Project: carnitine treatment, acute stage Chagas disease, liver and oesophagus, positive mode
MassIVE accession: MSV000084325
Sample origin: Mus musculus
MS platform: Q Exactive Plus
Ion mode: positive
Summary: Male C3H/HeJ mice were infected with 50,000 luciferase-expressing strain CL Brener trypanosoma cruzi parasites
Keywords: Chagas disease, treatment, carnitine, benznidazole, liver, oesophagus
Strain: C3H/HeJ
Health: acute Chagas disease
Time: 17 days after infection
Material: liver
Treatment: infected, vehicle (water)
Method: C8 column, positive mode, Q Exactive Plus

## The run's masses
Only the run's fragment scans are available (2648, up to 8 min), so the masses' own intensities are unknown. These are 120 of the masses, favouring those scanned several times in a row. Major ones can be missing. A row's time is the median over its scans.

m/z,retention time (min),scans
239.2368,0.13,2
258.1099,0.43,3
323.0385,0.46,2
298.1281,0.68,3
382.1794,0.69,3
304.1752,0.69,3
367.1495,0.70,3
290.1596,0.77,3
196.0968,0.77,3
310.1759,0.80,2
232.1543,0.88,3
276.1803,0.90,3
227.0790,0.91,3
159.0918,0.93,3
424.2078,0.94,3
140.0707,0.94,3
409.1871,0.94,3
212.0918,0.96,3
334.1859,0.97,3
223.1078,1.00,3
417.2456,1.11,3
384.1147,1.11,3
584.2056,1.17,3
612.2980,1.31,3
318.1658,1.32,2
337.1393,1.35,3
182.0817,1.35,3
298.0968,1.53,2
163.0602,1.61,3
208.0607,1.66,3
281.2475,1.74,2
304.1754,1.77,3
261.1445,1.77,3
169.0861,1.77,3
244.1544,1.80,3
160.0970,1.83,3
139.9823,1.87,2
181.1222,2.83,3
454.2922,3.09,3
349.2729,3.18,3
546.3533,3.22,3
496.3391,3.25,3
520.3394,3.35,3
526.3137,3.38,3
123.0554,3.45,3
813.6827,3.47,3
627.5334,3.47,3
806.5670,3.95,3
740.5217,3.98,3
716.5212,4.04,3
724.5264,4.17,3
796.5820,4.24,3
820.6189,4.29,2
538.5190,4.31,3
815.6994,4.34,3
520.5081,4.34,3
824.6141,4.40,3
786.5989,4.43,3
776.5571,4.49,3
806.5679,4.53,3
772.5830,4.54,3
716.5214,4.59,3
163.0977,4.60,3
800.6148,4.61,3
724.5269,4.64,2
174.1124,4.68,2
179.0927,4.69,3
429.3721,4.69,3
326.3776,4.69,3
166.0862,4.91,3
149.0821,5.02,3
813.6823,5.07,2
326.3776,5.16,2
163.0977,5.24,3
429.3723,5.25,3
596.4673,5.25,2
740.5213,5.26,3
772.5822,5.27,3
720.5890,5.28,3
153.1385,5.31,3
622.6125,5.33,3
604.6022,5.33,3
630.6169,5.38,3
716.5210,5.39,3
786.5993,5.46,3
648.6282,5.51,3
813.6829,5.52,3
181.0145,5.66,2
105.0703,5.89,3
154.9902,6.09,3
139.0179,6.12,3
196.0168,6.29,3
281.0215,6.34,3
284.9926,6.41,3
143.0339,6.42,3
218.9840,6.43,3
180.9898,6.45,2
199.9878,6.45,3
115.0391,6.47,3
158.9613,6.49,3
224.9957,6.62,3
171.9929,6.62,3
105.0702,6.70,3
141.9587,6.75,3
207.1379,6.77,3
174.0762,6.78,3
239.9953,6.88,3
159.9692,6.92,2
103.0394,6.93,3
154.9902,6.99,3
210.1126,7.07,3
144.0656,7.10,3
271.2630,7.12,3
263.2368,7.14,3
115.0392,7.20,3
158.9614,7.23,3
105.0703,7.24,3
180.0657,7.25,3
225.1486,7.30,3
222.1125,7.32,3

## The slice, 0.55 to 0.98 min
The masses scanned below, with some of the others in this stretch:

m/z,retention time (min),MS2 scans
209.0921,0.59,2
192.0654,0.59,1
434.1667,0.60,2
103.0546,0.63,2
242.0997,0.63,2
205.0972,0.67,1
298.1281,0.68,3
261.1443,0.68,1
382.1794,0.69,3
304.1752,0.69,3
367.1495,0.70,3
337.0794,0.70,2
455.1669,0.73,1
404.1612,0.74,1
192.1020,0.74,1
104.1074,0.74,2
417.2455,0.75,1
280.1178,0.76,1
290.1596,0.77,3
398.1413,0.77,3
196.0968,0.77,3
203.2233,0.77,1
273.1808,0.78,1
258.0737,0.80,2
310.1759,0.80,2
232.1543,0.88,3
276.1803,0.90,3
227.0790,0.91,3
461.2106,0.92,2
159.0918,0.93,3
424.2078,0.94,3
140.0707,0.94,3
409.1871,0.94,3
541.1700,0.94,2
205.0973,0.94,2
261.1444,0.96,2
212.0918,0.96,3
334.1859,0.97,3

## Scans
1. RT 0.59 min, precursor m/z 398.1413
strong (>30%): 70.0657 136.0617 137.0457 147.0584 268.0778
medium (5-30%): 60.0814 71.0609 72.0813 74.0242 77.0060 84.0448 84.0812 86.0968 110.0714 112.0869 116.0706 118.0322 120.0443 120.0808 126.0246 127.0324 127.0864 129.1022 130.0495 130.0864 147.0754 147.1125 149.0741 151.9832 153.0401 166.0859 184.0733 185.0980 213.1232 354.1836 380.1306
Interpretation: Low-mass fragments fit 147.1125 C6H15N2O2+, 130.0864 C6H12NO2+, 130.0495 C5H8NO3+, 120.0808 C8H10N+, 116.0706 C5H10NO2+, 112.0869 C5H10N3+, 110.0714 C5H8N3+, 86.0968 C5H12N+, 84.0812 C5H10N+, 84.0448 C4H6NO+, 74.0242 C2H4NO2+, 72.0813 C4H10N+, 71.0609 C3H7N2+, 70.0657 C4H8N+, 60.0814 C3H10N+.

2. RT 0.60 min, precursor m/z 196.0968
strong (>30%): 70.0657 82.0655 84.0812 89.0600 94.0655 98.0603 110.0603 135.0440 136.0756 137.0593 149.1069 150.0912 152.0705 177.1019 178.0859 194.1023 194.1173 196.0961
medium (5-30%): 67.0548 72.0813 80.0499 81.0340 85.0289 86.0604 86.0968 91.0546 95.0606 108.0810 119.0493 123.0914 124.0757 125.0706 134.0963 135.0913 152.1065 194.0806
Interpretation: Ion formula C10H14NO3+; adduct and structure open. Confidence 1.00.
Candidates for C10H13NO3 [M+H]+, with the chance of each: N-Acetyldopamine, CC(=O)NCCc1ccc(O)c(O)c1, p=0.20 | not listed, p=0.80
Peak formulas, by exact mass: 196.0961 = precursor | 178.0859 = C10H12NO2+ loss of H2O | 152.1065 = C9H14NO+ loss of CO2 | 152.0705 = C8H10NO2+ loss of C2H4O | 150.0912 = C9H12NO+ loss of CH2O2 | 137.0593 = C8H9O2+ loss of C2H5NO | 136.0756 = C8H10NO+ loss of C2H4O2 | 135.0440 = C8H7O2+ loss of C2H7NO | 134.0963 = C9H12N+ loss of CH2O3 | 124.0757 = C7H10NO+ loss of C3H4O2 | 119.0493 = C8H7O+ loss of C2H7NO2 | 110.0603 = C6H8NO+ loss of C4H6O2 | 108.0810 = C7H10N+ loss of C3H4O3 | 98.0603 = C5H8NO+ loss of C5H6O2 | 94.0655 = C6H8N+ loss of C4H6O3 | 91.0546 = C7H7+ loss of C3H7NO3 | 89.0600 = C4H9O2+ loss of C6H5NO | 86.0604 = C4H8NO+ loss of C6H6O2 | 85.0289 = C4H5O2+ loss of C6H9NO | 84.0812 = C5H10N+ loss of C5H4O3 | 82.0655 = C5H8N+ loss of C5H6O3 | 81.0340 = C5H5O+ loss of C5H9NO2 | 80.0499 = C5H6N+ loss of C5H8O3 | 72.0813 = C4H10N+ loss of C6H4O3 | 70.0657 = C4H8N+ loss of C6H6O3 | 67.0548 = C5H7+ loss of C5H7NO3

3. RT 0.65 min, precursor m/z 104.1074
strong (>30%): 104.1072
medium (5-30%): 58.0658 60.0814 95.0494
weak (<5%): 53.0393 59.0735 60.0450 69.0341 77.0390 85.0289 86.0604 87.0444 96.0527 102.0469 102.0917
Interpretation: [M]+ of C5H14NO; a weak lead is Choline, C[N+](C)(C)CCO or something close to it. Confidence 0.67. Class: Organonitrogen compounds.
Candidates for C5H14NO [M]+, with the chance of each: Choline, C[N+](C)(C)CCO, p=0.46 | not listed, p=0.54
Peak formulas, by exact mass: 104.1072 = precursor | 60.0814 = C3H10N+ loss of C2H4O | 60.0450 = C2H6NO+ loss of C3H8 | 58.0658 = C3H8N+ loss of C2H6O | 53.0393 = C4H5+

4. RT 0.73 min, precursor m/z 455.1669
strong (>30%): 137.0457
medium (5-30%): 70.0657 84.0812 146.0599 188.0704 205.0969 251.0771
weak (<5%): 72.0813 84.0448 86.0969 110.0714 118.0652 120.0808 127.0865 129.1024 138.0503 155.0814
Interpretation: Low-mass fragments fit 84.0812 C5H10N+, 70.0657 C4H8N+.

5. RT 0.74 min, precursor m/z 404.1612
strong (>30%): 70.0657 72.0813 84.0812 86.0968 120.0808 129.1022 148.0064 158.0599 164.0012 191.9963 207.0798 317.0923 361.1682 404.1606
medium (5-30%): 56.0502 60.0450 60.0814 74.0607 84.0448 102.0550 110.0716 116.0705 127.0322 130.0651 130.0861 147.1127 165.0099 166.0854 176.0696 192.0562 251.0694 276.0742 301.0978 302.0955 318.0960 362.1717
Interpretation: Low-mass fragments fit 147.1127 C6H15N2O2+, 130.0651 C9H8N+, 120.0808 C8H10N+, 116.0705 C5H10NO2+, 110.0716 C5H8N3+, 102.0550 C4H8NO2+, 86.0968 C5H12N+, 84.0812 C5H10N+, 84.0448 C4H6NO+, 74.0607 C3H8NO+, 72.0813 C4H10N+, 70.0657 C4H8N+, 60.0814 C3H10N+, 60.0450 C2H6NO+, 56.0502 C3H6N+.

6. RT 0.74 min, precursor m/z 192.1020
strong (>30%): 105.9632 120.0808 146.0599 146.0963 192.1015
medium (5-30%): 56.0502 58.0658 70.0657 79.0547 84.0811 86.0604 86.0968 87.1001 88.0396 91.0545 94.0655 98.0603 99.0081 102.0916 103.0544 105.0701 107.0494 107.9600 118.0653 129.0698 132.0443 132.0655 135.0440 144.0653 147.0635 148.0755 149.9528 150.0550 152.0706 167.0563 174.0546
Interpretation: Ion formula C11H14NO2+; adduct and structure open. Confidence 0.99.
Peak formulas, by exact mass: 192.1015 = precursor | 152.0706 = C8H10NO2+ loss of C3H4 | 150.0550 = C8H8NO2+ loss of C3H6 | 148.0755 = C9H10NO+ loss of C2H4O | 146.0963 = C10H12N+ loss of CH2O2 | 146.0599 = C9H8NO+ loss of C2H6O | 135.0440 = C8H7O2+ loss of C3H7N | 132.0443 = C8H6NO+ loss of C3H8O | 129.0698 = C10H9+ loss of CH5NO2 | 120.0808 = C8H10N+ loss of C3H4O2 | 118.0653 = C8H8N+ loss of C3H6O2 | 107.0494 = C7H7O+ loss of C4H7NO | 105.0701 = C8H9+ loss of C3H5NO2 | 103.0544 = C8H7+ loss of C3H7NO2 | 98.0603 = C5H8NO+ loss of C6H6O | 94.0655 = C6H8N+ loss of C5H6O2 | 91.0545 = C7H7+ loss of C4H7NO2 | 88.0396 = C3H6NO2+ loss of C8H8 | 86.0604 = C4H8NO+ loss of C7H6O | 84.0811 = C5H10N+ loss of C6H4O2 | 79.0547 = C6H7+ loss of C5H7NO2 | 70.0657 = C4H8N+ loss of C7H6O2 | 58.0658 = C3H8N+ loss of C8H6O2 | 56.0502 = C3H6N+ loss of C8H8O2

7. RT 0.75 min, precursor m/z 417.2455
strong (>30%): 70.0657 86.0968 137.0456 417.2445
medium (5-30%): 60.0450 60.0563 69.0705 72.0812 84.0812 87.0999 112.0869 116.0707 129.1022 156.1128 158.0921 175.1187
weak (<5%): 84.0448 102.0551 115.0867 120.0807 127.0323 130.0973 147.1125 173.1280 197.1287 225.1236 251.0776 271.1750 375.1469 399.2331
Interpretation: C17H33N6O6+; most likely C17H32N6O6 as [M+H]+. No structure assigned. Confidence 0.97.
Peak formulas, by exact mass: 417.2445 = precursor | 175.1187 = C6H15N4O2+ | 158.0921 = C6H12N3O2+ | 156.1128 = C7H14N3O+ | 129.1022 = C6H13N2O+ | 116.0707 = C5H10NO2+ | 112.0869 = C5H10N3+ | 86.0968 = C5H12N+ | 84.0812 = C5H10N+ | 72.0812 = C4H10N+ | 70.0657 = C4H8N+ | 69.0705 = C5H9+ | 60.0450 = C2H6NO+

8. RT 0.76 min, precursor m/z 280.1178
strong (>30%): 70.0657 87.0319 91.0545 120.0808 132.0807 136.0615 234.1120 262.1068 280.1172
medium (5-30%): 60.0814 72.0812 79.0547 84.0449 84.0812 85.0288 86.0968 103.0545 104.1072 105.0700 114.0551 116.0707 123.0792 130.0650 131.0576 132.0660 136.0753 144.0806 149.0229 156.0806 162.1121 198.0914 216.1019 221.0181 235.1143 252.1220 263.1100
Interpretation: Ion formula C14H18NO5+; adduct and structure open. Confidence 0.99.
Candidates for C14H19NO6 [M+H-H2O]+, with the chance of each: O=C(O)C(Cc1ccccc1)NCC(=O)C(O)C(O)CO, p=0.27 | O=C(O)C(Cc1ccccc1)NCC1(O)OCC(O)C1O, p=0.11 | not listed, p=0.62
Peak formulas, by exact mass: 280.1172 = precursor | 262.1068 = C14H16NO4+ loss of H2O | 234.1120 = C13H16NO3+ loss of CH2O2 | 216.1019 = C13H14NO2+ loss of CH2O2 + H2O | 198.0914 = C13H12NO+ | 156.0806 = C11H10N+ loss of C3H8O5 | 149.0229 = C8H5O3+ loss of C6H13NO2 | 144.0806 = C10H10N+ loss of C4H8O5 | 136.0753 = C8H10NO+ loss of C6H8O4 | 136.0615 = C4H10NO4+ loss of C10H8O | 132.0807 = C9H10N+ loss of C5H8O5 | 132.0660 = C5H10NO3+ loss of C9H8O2 | 130.0650 = C9H8N+ loss of C5H10O5 | 120.0808 = C8H10N+ loss of C6H8O5 | 116.0707 = C5H10NO2+ loss of C9H8O3 | 114.0551 = C5H8NO2+ loss of C9H10O3 | 105.0700 = C8H9+ loss of C6H9NO5 | 103.0545 = C8H7+ loss of C6H11NO5 | 91.0545 = C7H7+ loss of C7H11NO5 | 86.0968 = C5H12N+ loss of C9H6O5 | 85.0288 = C4H5O2+ loss of C10H13NO3 | 84.0812 = C5H10N+ loss of C9H8O5 | 84.0449 = C4H6NO+ loss of C10H12O4 | 79.0547 = C6H7+ | 72.0812 = C4H10N+ | 70.0657 = C4H8N+ | 60.0814 = C3H10N+

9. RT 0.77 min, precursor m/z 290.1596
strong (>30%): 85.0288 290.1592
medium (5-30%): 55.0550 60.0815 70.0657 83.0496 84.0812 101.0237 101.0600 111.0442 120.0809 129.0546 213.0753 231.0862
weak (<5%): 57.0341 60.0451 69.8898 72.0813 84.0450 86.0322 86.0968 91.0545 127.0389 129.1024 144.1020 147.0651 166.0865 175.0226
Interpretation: Fragments are those of a acylcarnitine. Mass fits CAR 6:1;O2, C13H23NO6, as [M+H]+.
Peak formulas, by exact mass: 290.1592 = precursor | 231.0862 = C10H15O6+ loss of C3H9N | 213.0753 = C10H13O5+ | 144.1020 = C7H14NO2+ loss of C6H10O4 | 129.0546 = C6H9O3+ loss of C7H15NO3 | 120.0809 = C8H10N+ | 111.0442 = C6H7O2+ loss of C7H17NO4 | 101.0600 = C5H9O2+ loss of C8H15NO4 | 101.0237 = C4H5O3+ loss of C9H19NO3 | 86.0968 = C5H12N+ | 85.0288 = C4H5O2+ | 84.0812 = C5H10N+ | 83.0496 = C5H7O+ | 70.0657 = C4H8N+ | 60.0815 = C3H10N+ | 55.0550 = C4H7+

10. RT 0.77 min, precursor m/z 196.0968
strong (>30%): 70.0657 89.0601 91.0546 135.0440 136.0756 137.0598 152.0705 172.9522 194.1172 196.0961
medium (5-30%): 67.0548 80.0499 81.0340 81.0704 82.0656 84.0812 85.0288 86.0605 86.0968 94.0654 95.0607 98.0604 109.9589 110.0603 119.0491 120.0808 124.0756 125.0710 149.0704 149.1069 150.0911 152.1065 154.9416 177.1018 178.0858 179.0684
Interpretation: Ion formula C10H14NO3+; adduct and structure open. Confidence 0.99.
Candidates for C10H13NO3 [M+H]+, with the chance of each: Tyrosine methyl ester, COC(=O)C(N)Cc1ccc(O)cc1, p=0.28 | not listed, p=0.72
Peak formulas, by exact mass: 196.0961 = precursor | 178.0858 = C10H12NO2+ loss of H2O | 152.1065 = C9H14NO+ loss of CO2 | 152.0705 = C8H10NO2+ loss of C2H4O | 150.0911 = C9H12NO+ loss of CH2O2 | 137.0598 = C8H9O2+ loss of C2H5NO | 136.0756 = C8H10NO+ loss of C2H4O2 | 135.0440 = C8H7O2+ loss of C2H7NO | 124.0756 = C7H10NO+ loss of C3H4O2 | 120.0808 = C8H10N+ loss of C2H4O3 | 119.0491 = C8H7O+ loss of C2H7NO2 | 110.0603 = C6H8NO+ loss of C4H6O2 | 98.0604 = C5H8NO+ loss of C5H6O2 | 94.0654 = C6H8N+ loss of C4H6O3 | 91.0546 = C7H7+ loss of C3H7NO3 | 89.0601 = C4H9O2+ loss of C6H5NO | 86.0605 = C4H8NO+ loss of C6H6O2 | 85.0288 = C4H5O2+ loss of C6H9NO | 84.0812 = C5H10N+ loss of C5H4O3 | 82.0656 = C5H8N+ loss of C5H6O3 | 81.0704 = C6H9+ loss of C4H5NO3 | 81.0340 = C5H5O+ loss of C5H9NO2 | 80.0499 = C5H6N+ loss of C5H8O3 | 70.0657 = C4H8N+ loss of C6H6O3 | 67.0548 = C5H7+ loss of C5H7NO3

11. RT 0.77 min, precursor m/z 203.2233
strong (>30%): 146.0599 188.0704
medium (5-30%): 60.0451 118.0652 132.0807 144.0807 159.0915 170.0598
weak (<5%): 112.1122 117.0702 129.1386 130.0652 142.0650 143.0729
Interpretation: Ion formula C10H27N4+; adduct and structure open. Some main peaks are unassigned, so the spectrum may be mixed.

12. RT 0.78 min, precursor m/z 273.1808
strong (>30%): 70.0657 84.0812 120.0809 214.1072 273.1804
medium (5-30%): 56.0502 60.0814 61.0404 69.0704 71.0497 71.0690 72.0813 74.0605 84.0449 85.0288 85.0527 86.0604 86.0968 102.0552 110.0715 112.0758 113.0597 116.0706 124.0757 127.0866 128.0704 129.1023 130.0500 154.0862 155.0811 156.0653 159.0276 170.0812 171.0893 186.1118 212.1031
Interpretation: Ion formula C13H25N2O4+; adduct and structure open. Confidence 0.97.
Peak formulas, by exact mass: 273.1804 = precursor | 214.1072 = C10H16NO4+ loss of C3H9N | 170.0812 = C8H12NO3+ loss of C5H13NO | 156.0653 = C7H10NO3+ loss of C6H15NO | 155.0811 = C7H11N2O2+ loss of C6H14O2 | 154.0862 = C8H12NO2+ loss of C5H13NO2 | 130.0500 = C5H8NO3+ loss of C8H17NO | 129.1023 = C6H13N2O+ loss of C7H12O3 | 128.0704 = C6H10NO2+ loss of C7H15NO2 | 127.0866 = C6H11N2O+ loss of C7H14O3 | 124.0757 = C7H10NO+ loss of C6H15NO3 | 120.0809 = C8H10N+ | 116.0706 = C5H10NO2+ loss of C8H15NO2 | 113.0597 = C6H9O2+ loss of C7H16N2O2 | 112.0758 = C6H10NO+ loss of C7H15NO3 | 102.0552 = C4H8NO2+ loss of C9H17NO2 | 86.0968 = C5H12N+ loss of C8H13NO4 | 86.0604 = C4H8NO+ loss of C9H17NO3 | 85.0288 = C4H5O2+ loss of C9H20N2O2 | 84.0812 = C5H10N+ loss of C8H15NO4 | 84.0449 = C4H6NO+ loss of C9H19NO3 | 74.0605 = C3H8NO+ loss of C10H17NO3 | 72.0813 = C4H10N+ | 71.0497 = C4H7O+ | 70.0657 = C4H8N+ | 69.0704 = C5H9+ | 60.0814 = C3H10N+ | 56.0502 = C3H6N+

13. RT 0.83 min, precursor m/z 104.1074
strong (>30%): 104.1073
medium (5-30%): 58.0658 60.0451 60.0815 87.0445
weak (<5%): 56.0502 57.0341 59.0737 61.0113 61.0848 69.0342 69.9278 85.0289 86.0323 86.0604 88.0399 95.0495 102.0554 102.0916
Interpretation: Ion formula probably C5H14NO+. Confidence 0.83.
Peak formulas, by exact mass: 104.1073 = precursor | 60.0815 = C3H10N+ loss of C2H4O | 60.0451 = C2H6NO+ loss of C3H8 | 58.0658 = C3H8N+ loss of C2H6O | 56.0502 = C3H6N+

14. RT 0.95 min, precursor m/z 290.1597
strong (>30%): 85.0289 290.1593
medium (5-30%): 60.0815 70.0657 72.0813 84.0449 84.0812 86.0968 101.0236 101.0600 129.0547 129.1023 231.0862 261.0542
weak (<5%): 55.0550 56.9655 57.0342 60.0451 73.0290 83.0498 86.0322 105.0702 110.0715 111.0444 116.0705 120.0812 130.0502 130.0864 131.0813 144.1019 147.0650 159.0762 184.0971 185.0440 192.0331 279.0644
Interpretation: [M+H]+ of CAR 6:1;O2, C13H23NO6 (rule-based lipid annotation). Only the carbons, unsaturation and extra oxygens of the chain are known.
Peak formulas, by exact mass: 290.1593 = precursor | 231.0862 = C10H15O6+ loss of C3H9N | 144.1019 = C7H14NO2+ loss of C6H10O4 | 129.0547 = C6H9O3+ loss of C7H15NO3 | 101.0600 = C5H9O2+ loss of C8H15NO4 | 101.0236 = C4H5O3+ loss of C9H19NO3 | 86.0968 = C5H12N+ | 85.0289 = C4H5O2+ | 84.0812 = C5H10N+ | 84.0449 = C4H6NO+ | 72.0813 = C4H10N+ | 70.0657 = C4H8N+ | 60.0815 = C3H10N+ | 57.0342 = C3H5O+ | 55.0550 = C4H7+

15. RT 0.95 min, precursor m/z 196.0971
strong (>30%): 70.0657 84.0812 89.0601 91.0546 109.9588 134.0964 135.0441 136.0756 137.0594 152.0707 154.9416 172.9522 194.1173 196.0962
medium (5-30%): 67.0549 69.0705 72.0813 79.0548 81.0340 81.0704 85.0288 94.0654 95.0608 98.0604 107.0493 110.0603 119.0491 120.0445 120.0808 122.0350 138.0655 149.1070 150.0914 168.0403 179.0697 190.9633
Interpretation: Ion formula probably C10H14NO3+. A better scan would help confirm this. Confidence 0.87.
Candidates for C10H13NO3 [M+H]+, with the chance of each: Tyrosine methyl ester, COC(=O)C(N)Cc1ccc(O)cc1, p=0.23 | not listed, p=0.77
Peak formulas, by exact mass: 196.0962 = precursor | 179.0697 = C10H11O3+ loss of NH3 | 152.0707 = C8H10NO2+ loss of C2H4O | 150.0914 = C9H12NO+ loss of CH2O2 | 137.0594 = C8H9O2+ loss of C2H5NO | 136.0756 = C8H10NO+ loss of C2H4O2 | 135.0441 = C8H7O2+ loss of C2H7NO | 134.0964 = C9H12N+ loss of CH2O3 | 120.0808 = C8H10N+ loss of C2H4O3 | 120.0445 = C7H6NO+ loss of C3H8O2 | 119.0491 = C8H7O+ loss of C2H7NO2 | 110.0603 = C6H8NO+ loss of C4H6O2 | 107.0493 = C7H7O+ loss of C3H7NO2 | 98.0604 = C5H8NO+ loss of C5H6O2 | 94.0654 = C6H8N+ loss of C4H6O3 | 91.0546 = C7H7+ loss of C3H7NO3 | 89.0601 = C4H9O2+ loss of C6H5NO | 85.0288 = C4H5O2+ loss of C6H9NO | 84.0812 = C5H10N+ loss of C5H4O3 | 81.0704 = C6H9+ loss of C4H5NO3 | 81.0340 = C5H5O+ loss of C5H9NO2 | 79.0548 = C6H7+ loss of C4H7NO3 | 72.0813 = C4H10N+ loss of C6H4O3 | 70.0657 = C4H8N+ loss of C6H6O3 | 69.0705 = C5H9+ loss of C5H5NO3 | 67.0549 = C5H7+ loss of C5H7NO3

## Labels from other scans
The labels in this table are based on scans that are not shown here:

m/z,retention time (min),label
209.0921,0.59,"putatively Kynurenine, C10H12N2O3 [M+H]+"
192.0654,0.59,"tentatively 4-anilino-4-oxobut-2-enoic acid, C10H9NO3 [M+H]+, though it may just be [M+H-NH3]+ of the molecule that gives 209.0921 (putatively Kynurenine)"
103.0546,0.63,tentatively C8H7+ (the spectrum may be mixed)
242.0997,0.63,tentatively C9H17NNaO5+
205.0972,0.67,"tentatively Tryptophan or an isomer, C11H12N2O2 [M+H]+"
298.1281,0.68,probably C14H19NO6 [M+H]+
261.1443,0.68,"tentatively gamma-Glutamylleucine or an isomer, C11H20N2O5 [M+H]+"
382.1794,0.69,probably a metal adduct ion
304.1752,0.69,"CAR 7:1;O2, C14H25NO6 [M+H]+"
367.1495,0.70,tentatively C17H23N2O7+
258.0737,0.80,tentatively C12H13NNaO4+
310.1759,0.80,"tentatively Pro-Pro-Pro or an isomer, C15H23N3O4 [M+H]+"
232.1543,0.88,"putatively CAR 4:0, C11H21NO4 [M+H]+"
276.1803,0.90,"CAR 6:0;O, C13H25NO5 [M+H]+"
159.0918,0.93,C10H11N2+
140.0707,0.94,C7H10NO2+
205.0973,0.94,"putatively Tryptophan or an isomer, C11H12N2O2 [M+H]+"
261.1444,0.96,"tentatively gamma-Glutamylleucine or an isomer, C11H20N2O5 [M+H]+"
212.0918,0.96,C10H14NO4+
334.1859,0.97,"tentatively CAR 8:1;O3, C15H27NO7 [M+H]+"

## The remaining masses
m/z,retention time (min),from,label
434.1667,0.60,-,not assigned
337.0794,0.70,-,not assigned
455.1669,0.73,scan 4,not assigned
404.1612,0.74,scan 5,not assigned
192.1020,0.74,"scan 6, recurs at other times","C11H14NO2+ (perhaps background, or a peak's tail)"
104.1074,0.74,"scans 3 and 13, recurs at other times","tentatively Choline or an isomer, C5H14NO [M]+ (perhaps background, or a peak's tail)"
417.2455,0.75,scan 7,probably C17H32N6O6 [M+H]+
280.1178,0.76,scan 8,C14H18NO5+
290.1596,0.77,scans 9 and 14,"CAR 6:1;O2, C13H23NO6 [M+H]+"
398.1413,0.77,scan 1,not assigned
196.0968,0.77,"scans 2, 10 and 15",C10H14NO3+
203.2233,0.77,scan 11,probably C10H27N4+ (the spectrum may be mixed)
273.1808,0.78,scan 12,C13H25N2O4+
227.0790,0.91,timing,probably [M+Na]+ of the molecule that gives 205.0973 (putatively Tryptophan or an isomer)
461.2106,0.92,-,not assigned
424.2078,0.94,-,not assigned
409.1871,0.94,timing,probably [2M+H]+ of the molecule that gives 205.0973 (putatively Tryptophan or an isomer)
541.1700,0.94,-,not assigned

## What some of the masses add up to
- At 0.94 min, 3 masses probably come from one molecule, putatively Tryptophan or an isomer (C11H12N2O2): 205.0973 [M+H]+, 227.0790 [M+Na]+ and 409.1871 [2M+H]+.